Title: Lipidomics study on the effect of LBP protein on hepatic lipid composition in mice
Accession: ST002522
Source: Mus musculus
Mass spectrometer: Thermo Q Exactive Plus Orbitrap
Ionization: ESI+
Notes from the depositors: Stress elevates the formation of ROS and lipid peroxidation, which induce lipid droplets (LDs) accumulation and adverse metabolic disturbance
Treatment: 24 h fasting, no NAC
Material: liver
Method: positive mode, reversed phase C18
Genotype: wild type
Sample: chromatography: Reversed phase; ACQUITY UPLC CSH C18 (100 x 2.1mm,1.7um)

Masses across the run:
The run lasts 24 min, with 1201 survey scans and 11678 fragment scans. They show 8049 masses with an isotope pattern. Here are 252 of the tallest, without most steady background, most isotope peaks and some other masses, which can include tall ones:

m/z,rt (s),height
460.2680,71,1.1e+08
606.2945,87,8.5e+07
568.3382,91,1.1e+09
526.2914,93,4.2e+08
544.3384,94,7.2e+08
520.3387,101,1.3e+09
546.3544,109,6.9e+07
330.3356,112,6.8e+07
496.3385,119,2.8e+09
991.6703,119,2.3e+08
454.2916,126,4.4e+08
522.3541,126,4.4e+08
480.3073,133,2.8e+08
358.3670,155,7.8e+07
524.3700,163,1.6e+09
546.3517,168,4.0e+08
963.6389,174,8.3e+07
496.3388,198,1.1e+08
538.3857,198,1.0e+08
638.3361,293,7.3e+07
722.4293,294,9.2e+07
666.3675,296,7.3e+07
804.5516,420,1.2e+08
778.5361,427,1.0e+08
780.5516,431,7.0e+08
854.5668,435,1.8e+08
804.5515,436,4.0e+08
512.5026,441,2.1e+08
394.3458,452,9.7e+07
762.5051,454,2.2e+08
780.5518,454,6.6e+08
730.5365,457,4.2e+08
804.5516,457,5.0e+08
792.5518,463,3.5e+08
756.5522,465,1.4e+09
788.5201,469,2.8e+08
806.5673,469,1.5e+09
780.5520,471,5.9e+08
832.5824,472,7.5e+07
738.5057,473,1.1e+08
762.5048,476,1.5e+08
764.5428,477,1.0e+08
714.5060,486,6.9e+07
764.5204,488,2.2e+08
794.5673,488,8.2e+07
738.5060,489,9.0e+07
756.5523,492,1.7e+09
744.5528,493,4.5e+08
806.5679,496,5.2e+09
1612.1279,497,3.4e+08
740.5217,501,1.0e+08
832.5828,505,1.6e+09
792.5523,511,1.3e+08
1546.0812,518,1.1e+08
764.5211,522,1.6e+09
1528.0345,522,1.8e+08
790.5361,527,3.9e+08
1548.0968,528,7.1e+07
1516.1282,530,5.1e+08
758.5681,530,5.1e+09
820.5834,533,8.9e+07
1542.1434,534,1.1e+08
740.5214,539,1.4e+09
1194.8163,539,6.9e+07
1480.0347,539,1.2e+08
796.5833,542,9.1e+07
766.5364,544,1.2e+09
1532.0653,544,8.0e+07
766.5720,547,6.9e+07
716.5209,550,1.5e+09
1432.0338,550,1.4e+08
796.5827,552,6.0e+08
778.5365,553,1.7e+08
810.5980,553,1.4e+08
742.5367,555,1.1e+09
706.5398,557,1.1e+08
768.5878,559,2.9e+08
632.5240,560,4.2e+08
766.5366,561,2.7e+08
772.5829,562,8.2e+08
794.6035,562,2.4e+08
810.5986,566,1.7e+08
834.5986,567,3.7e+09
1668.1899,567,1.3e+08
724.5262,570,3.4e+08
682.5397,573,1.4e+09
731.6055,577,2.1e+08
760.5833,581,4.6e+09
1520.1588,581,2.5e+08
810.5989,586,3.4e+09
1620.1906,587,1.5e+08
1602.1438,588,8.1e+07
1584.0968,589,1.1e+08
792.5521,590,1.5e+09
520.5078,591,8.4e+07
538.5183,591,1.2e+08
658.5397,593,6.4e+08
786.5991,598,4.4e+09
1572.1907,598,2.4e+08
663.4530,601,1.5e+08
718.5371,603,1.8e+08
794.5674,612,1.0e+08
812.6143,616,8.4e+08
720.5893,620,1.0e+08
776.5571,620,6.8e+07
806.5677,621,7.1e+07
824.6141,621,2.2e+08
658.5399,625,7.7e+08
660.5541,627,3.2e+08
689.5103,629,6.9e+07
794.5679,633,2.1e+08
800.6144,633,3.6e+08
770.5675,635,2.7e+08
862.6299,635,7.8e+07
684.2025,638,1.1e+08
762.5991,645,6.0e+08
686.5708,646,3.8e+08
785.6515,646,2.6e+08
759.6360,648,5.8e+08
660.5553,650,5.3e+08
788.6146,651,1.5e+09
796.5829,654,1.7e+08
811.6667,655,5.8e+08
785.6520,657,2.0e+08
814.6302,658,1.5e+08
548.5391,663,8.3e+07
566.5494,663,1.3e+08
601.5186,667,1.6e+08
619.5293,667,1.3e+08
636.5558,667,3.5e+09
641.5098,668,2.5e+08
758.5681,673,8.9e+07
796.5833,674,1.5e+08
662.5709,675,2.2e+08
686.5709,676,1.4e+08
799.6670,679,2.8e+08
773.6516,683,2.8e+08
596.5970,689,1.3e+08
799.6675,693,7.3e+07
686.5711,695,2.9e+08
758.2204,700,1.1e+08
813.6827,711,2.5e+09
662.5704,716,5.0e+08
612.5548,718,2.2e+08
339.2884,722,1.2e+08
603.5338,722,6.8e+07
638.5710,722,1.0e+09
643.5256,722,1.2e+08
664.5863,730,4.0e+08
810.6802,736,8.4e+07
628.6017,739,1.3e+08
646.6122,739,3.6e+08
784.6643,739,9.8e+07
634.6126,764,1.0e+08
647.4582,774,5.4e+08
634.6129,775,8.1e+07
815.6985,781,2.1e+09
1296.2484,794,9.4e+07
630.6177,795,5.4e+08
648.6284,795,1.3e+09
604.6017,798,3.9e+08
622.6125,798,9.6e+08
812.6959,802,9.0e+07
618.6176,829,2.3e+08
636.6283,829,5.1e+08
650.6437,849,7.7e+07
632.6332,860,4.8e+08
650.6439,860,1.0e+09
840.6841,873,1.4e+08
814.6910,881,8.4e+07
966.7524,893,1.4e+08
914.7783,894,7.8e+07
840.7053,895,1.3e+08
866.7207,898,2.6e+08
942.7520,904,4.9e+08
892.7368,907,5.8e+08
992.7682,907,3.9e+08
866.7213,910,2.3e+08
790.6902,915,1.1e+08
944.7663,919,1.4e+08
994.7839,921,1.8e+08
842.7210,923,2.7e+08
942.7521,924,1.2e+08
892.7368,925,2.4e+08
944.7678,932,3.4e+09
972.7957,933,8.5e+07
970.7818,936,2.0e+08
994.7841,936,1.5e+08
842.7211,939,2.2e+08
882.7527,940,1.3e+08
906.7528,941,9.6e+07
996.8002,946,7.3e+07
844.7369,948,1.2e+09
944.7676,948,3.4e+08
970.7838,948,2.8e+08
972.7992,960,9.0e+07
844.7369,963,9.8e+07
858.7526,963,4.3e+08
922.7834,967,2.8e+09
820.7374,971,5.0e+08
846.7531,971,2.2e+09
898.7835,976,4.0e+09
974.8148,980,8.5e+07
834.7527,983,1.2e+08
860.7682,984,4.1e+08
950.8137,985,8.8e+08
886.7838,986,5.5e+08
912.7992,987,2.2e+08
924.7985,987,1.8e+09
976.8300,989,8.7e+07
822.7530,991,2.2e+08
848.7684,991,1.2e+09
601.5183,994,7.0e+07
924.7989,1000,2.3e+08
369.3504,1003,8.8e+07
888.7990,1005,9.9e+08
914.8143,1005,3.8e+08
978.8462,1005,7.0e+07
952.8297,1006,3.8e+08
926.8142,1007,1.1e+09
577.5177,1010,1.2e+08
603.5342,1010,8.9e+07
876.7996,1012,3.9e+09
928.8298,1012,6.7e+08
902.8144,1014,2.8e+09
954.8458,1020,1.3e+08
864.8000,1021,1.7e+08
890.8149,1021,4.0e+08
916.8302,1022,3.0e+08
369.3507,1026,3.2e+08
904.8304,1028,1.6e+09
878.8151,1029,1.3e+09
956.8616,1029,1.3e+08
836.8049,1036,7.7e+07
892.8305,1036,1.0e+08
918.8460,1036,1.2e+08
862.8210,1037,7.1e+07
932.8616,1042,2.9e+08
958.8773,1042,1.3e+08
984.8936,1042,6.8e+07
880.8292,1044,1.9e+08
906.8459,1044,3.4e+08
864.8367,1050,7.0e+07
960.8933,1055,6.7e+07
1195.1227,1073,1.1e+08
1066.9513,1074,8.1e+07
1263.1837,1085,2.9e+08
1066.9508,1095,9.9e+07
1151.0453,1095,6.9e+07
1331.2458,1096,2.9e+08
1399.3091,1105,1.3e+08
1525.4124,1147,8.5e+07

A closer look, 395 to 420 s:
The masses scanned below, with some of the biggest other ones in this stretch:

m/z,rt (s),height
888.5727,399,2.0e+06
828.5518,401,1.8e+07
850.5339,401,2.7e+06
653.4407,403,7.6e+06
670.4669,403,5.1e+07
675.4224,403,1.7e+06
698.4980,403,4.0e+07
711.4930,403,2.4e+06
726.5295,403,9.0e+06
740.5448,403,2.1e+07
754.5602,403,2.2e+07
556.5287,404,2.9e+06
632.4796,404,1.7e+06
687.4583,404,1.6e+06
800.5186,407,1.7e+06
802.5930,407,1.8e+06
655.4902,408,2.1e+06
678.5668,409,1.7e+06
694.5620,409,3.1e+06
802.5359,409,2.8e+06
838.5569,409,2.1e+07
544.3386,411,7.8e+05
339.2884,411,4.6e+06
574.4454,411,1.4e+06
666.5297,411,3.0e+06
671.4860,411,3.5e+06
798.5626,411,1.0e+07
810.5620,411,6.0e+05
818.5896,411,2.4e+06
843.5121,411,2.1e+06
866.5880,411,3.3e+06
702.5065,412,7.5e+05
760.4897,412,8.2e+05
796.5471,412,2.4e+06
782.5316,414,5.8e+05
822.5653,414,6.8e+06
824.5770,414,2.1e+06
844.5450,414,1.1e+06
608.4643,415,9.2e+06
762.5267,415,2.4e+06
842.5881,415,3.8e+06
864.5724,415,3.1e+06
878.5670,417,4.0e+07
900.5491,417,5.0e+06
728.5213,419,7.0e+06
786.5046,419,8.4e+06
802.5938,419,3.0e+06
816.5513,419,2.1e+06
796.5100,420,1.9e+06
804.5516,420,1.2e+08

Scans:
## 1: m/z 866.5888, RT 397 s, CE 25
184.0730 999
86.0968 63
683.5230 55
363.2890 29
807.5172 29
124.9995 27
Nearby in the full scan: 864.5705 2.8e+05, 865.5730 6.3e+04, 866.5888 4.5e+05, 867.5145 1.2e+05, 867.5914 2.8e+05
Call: Tentatively the lipid PC 40:6;O2 (C48H84NO10P, [M+H]+). Confidence 0.68.

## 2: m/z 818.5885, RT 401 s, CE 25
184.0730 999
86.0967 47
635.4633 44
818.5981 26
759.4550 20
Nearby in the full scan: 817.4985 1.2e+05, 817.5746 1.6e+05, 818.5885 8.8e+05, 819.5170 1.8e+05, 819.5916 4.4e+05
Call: Tentatively the lipid PC 36:2;O2 (C44H84NO10P, [M+H]+). Confidence 0.65.

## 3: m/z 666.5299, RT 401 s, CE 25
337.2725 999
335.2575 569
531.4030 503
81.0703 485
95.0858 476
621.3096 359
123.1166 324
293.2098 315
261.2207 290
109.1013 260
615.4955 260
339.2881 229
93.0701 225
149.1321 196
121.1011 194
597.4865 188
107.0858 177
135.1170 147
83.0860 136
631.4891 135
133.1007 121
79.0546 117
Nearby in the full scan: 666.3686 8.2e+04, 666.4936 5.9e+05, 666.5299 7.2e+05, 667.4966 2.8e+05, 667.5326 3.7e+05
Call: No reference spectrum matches. No formula scored well. Low-mass fragments fit 123.1166 C9H15+, 109.1013 C8H13+, 95.0858 C7H11+, 93.0701 C7H9+, 81.0703 C6H9+.

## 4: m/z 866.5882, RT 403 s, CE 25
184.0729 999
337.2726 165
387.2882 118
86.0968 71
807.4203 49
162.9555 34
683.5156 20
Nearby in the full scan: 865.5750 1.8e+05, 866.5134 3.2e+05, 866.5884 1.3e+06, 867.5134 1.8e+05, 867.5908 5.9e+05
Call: Tentatively the lipid PC 40:6;O2 (C48H84NO10P, [M+H]+). Confidence 0.66.

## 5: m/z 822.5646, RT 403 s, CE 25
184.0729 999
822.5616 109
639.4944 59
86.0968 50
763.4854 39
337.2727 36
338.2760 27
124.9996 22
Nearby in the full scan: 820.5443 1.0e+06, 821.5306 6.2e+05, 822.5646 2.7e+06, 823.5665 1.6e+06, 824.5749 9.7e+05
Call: Likely formula C46H80NO9P ([M+H]+, ion C46H81NO9P+). Confidence 0.87. Class: Glycerophospholipids.

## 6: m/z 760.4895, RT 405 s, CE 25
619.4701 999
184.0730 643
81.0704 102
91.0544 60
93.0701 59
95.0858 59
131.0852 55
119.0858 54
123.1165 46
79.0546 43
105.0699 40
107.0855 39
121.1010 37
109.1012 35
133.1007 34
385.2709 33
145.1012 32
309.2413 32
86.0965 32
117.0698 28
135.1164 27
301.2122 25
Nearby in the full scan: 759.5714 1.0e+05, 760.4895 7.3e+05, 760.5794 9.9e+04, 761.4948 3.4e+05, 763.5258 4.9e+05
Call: The ion is C43H71NO8P+.

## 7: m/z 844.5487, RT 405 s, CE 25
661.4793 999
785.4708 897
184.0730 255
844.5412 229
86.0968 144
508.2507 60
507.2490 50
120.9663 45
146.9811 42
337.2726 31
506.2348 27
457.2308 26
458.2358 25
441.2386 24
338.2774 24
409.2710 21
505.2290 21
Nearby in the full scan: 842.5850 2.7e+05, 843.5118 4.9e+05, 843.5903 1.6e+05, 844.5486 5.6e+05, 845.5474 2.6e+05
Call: Comes out with scan 5, and the two masses fit one molecule, C46H80NO9P, as [M+H]+ there and [M+Na]+ here. Likely the lipid PC 38:6;O (C46H80NO9P, [M+Na]+). Confidence 0.78.

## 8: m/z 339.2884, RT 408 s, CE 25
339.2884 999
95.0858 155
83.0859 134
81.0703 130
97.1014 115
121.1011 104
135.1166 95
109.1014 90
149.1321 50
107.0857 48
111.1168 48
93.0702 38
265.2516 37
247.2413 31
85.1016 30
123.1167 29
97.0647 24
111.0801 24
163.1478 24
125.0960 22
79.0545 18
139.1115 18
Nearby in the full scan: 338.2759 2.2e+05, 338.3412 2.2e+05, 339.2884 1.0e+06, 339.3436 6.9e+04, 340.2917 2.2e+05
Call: The ion is C21H39O3+. Confidence 1.00. Class: Glycerolipids.

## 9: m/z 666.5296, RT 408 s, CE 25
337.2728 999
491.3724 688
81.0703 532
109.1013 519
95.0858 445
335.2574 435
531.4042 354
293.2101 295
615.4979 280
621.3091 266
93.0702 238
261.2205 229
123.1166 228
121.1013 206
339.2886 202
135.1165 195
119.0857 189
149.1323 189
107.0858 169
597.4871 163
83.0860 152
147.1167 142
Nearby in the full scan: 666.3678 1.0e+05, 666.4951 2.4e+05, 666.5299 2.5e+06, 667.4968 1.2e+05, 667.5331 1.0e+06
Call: Best ion formula, uncertain: C39H72NO7+. Confidence 0.56.

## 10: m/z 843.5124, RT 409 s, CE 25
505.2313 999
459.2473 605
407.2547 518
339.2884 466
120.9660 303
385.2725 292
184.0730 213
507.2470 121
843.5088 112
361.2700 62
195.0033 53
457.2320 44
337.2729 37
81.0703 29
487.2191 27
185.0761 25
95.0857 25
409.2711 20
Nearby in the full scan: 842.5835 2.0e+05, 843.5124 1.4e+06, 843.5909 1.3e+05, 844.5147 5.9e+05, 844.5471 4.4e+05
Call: Best ion formula, uncertain: C46H77NaO10P+.

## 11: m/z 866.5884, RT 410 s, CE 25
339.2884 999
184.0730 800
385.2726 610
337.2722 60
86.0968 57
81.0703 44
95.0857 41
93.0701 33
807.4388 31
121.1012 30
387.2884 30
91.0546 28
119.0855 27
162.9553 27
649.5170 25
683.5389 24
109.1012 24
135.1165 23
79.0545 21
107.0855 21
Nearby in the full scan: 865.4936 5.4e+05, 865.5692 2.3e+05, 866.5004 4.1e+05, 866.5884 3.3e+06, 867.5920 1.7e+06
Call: Best ion formula, uncertain: C48H85NO10P+. Confidence 0.87. Class: Glycerophospholipids.

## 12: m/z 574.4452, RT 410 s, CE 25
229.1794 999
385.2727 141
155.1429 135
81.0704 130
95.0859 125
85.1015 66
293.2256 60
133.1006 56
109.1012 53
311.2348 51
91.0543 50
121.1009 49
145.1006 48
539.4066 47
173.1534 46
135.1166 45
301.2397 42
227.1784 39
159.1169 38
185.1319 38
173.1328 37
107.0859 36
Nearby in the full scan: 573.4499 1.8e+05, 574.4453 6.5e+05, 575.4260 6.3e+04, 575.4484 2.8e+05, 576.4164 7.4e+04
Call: DG 10:0_22:6, C35H56O5, [M+NH4]+; diacylglycerol by its class-specific fragments.

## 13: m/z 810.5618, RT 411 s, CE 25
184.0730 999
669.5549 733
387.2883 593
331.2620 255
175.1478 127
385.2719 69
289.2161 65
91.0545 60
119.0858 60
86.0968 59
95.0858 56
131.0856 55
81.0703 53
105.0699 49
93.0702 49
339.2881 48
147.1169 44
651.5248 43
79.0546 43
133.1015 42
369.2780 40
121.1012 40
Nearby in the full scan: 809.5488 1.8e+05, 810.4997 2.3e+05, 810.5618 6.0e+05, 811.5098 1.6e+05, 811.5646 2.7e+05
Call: Best ion formula, uncertain: C45H81NO9P+. Confidence 0.74. Class: Glycerophospholipids.

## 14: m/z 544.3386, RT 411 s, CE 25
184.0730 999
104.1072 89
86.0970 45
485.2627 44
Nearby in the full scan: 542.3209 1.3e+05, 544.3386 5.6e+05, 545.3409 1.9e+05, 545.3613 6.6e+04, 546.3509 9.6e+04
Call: lysophosphatidylcholine; LPC 20:4; C28H50NO7P; [M+H]+.

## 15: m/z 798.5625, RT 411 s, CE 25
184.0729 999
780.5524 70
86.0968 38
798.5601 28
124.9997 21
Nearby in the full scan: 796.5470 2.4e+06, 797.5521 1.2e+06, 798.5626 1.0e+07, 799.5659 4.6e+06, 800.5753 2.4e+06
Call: [M+H]+ of PC 36:4;O, C44H80NO9P. Confidence 0.98.

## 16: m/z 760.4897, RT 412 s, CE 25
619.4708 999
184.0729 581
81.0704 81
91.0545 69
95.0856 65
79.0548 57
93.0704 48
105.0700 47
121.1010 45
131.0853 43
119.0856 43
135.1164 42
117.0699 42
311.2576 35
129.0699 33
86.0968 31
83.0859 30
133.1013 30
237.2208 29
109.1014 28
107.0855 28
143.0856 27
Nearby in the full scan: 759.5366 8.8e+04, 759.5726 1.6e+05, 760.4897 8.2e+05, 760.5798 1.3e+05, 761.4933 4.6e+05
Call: The ion is C43H71NO8P+.

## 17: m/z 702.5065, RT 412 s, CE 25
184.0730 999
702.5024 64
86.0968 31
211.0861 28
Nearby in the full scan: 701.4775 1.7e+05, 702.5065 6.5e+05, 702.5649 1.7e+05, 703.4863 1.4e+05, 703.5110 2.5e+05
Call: PC 30:2, C38H72NO8P, [M+H]+; phosphatidylcholine by its class-specific fragments.

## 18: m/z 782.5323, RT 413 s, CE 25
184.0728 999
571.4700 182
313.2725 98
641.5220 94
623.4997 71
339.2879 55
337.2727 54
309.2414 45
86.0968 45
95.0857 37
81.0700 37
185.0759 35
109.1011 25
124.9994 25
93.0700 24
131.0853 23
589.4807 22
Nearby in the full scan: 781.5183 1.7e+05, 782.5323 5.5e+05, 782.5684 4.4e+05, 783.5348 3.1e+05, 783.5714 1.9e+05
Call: Likely formula C43H76NO9P ([M+H]+, ion C43H77NO9P+). Confidence 0.78. Class: Glycerophospholipids.

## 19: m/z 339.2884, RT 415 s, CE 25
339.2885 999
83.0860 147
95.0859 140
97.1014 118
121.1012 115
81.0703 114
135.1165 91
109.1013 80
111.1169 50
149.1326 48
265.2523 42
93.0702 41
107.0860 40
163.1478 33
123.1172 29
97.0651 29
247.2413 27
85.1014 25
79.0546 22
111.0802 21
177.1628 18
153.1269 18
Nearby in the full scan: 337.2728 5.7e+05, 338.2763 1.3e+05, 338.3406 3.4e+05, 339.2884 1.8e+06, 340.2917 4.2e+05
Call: The ion is C21H39O3+. Confidence 1.00. Class: Glycerolipids.

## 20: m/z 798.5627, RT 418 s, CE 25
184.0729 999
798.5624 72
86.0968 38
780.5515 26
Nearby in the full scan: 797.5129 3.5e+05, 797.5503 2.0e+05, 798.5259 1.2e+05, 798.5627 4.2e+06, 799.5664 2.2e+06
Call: [M+H]+ of PC 36:4;O, C44H80NO9P. Confidence 0.98.

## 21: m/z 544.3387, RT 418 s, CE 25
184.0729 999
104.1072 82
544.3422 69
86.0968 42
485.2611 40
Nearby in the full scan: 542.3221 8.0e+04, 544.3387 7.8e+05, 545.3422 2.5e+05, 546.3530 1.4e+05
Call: Level 3: LPC 20:4 | C28H50NO7P | [M+H]+. The chain is known only by its carbons and double bonds.

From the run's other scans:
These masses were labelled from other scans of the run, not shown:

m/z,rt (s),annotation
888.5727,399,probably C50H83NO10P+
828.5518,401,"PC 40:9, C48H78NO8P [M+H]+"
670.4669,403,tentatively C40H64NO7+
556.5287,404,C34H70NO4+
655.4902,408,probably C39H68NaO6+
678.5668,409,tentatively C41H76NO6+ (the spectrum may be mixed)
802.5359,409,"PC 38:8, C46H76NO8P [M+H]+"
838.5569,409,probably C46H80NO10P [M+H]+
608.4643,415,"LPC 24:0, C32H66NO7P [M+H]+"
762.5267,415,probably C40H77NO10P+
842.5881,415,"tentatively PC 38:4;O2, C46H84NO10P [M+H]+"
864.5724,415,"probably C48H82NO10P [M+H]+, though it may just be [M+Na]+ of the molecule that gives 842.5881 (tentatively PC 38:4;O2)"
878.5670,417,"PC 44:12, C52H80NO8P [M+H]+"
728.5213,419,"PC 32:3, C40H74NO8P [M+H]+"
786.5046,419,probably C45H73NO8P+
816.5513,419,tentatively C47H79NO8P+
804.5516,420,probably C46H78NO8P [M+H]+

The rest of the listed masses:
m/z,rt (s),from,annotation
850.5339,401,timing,probably [M+Na]+ of the molecule that gives 828.5518 (PC 40:9)
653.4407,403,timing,probably [M+H]+ of the molecule that gives 670.4669 (tentatively C40H60O7)
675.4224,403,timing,probably [M+Na]+ of the molecule that gives 670.4669 (tentatively C40H60O7)
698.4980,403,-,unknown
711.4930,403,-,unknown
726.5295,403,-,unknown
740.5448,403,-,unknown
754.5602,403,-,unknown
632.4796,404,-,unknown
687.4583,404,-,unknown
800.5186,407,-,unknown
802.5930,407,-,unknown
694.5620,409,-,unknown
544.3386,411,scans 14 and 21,"LPC 20:4, C28H50NO7P [M+H]+"
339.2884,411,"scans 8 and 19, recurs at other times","C21H39O3+ (perhaps background, or a peak's tail)"
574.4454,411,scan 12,"DG 10:0_22:6, C35H56O5 [M+NH4]+"
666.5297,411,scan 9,tentatively C39H72NO7+
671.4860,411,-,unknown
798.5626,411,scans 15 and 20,"PC 36:4;O, C44H80NO9P [M+H]+"
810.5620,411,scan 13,tentatively C45H81NO9P+
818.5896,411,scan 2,"tentatively PC 36:2;O2, C44H84NO10P [M+H]+"
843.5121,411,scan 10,tentatively C46H77NaO10P+
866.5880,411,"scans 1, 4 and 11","tentatively PC 40:6;O2, C48H84NO10P [M+H]+"
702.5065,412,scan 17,"PC 30:2, C38H72NO8P [M+H]+"
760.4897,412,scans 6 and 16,probably C43H71NO8P+
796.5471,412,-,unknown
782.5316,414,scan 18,probably C43H76NO9P [M+H]+
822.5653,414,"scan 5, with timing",probably [M+H]+ of the molecule that gives 844.5450 (likely PC 38:6;O)
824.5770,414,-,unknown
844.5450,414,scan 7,"likely PC 38:6;O, C46H80NO9P [M+Na]+"
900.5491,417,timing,probably [M+Na]+ of the molecule that gives 878.5670 (PC 44:12)
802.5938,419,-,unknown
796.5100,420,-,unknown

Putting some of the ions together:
- At 401 s, 2 masses probably come from one molecule, PC 40:9 (C48H78NO8P): 828.5518 [M+H]+ and 850.5339 [M+Na]+.
- At 403 s, 3 masses probably come from one molecule, C40H60O7: 670.4669 [M+NH4]+, 653.4407 [M+H]+ and 675.4224 [M+Na]+.
- At 414 s, 2 masses probably come from one molecule, likely PC 38:6;O (C46H80NO9P): 844.5450 [M+Na]+ and 822.5653 [M+H]+.
- At 417 s, 2 masses probably come from one molecule, PC 44:12 (C52H80NO8P): 878.5670 [M+H]+ and 900.5491 [M+Na]+.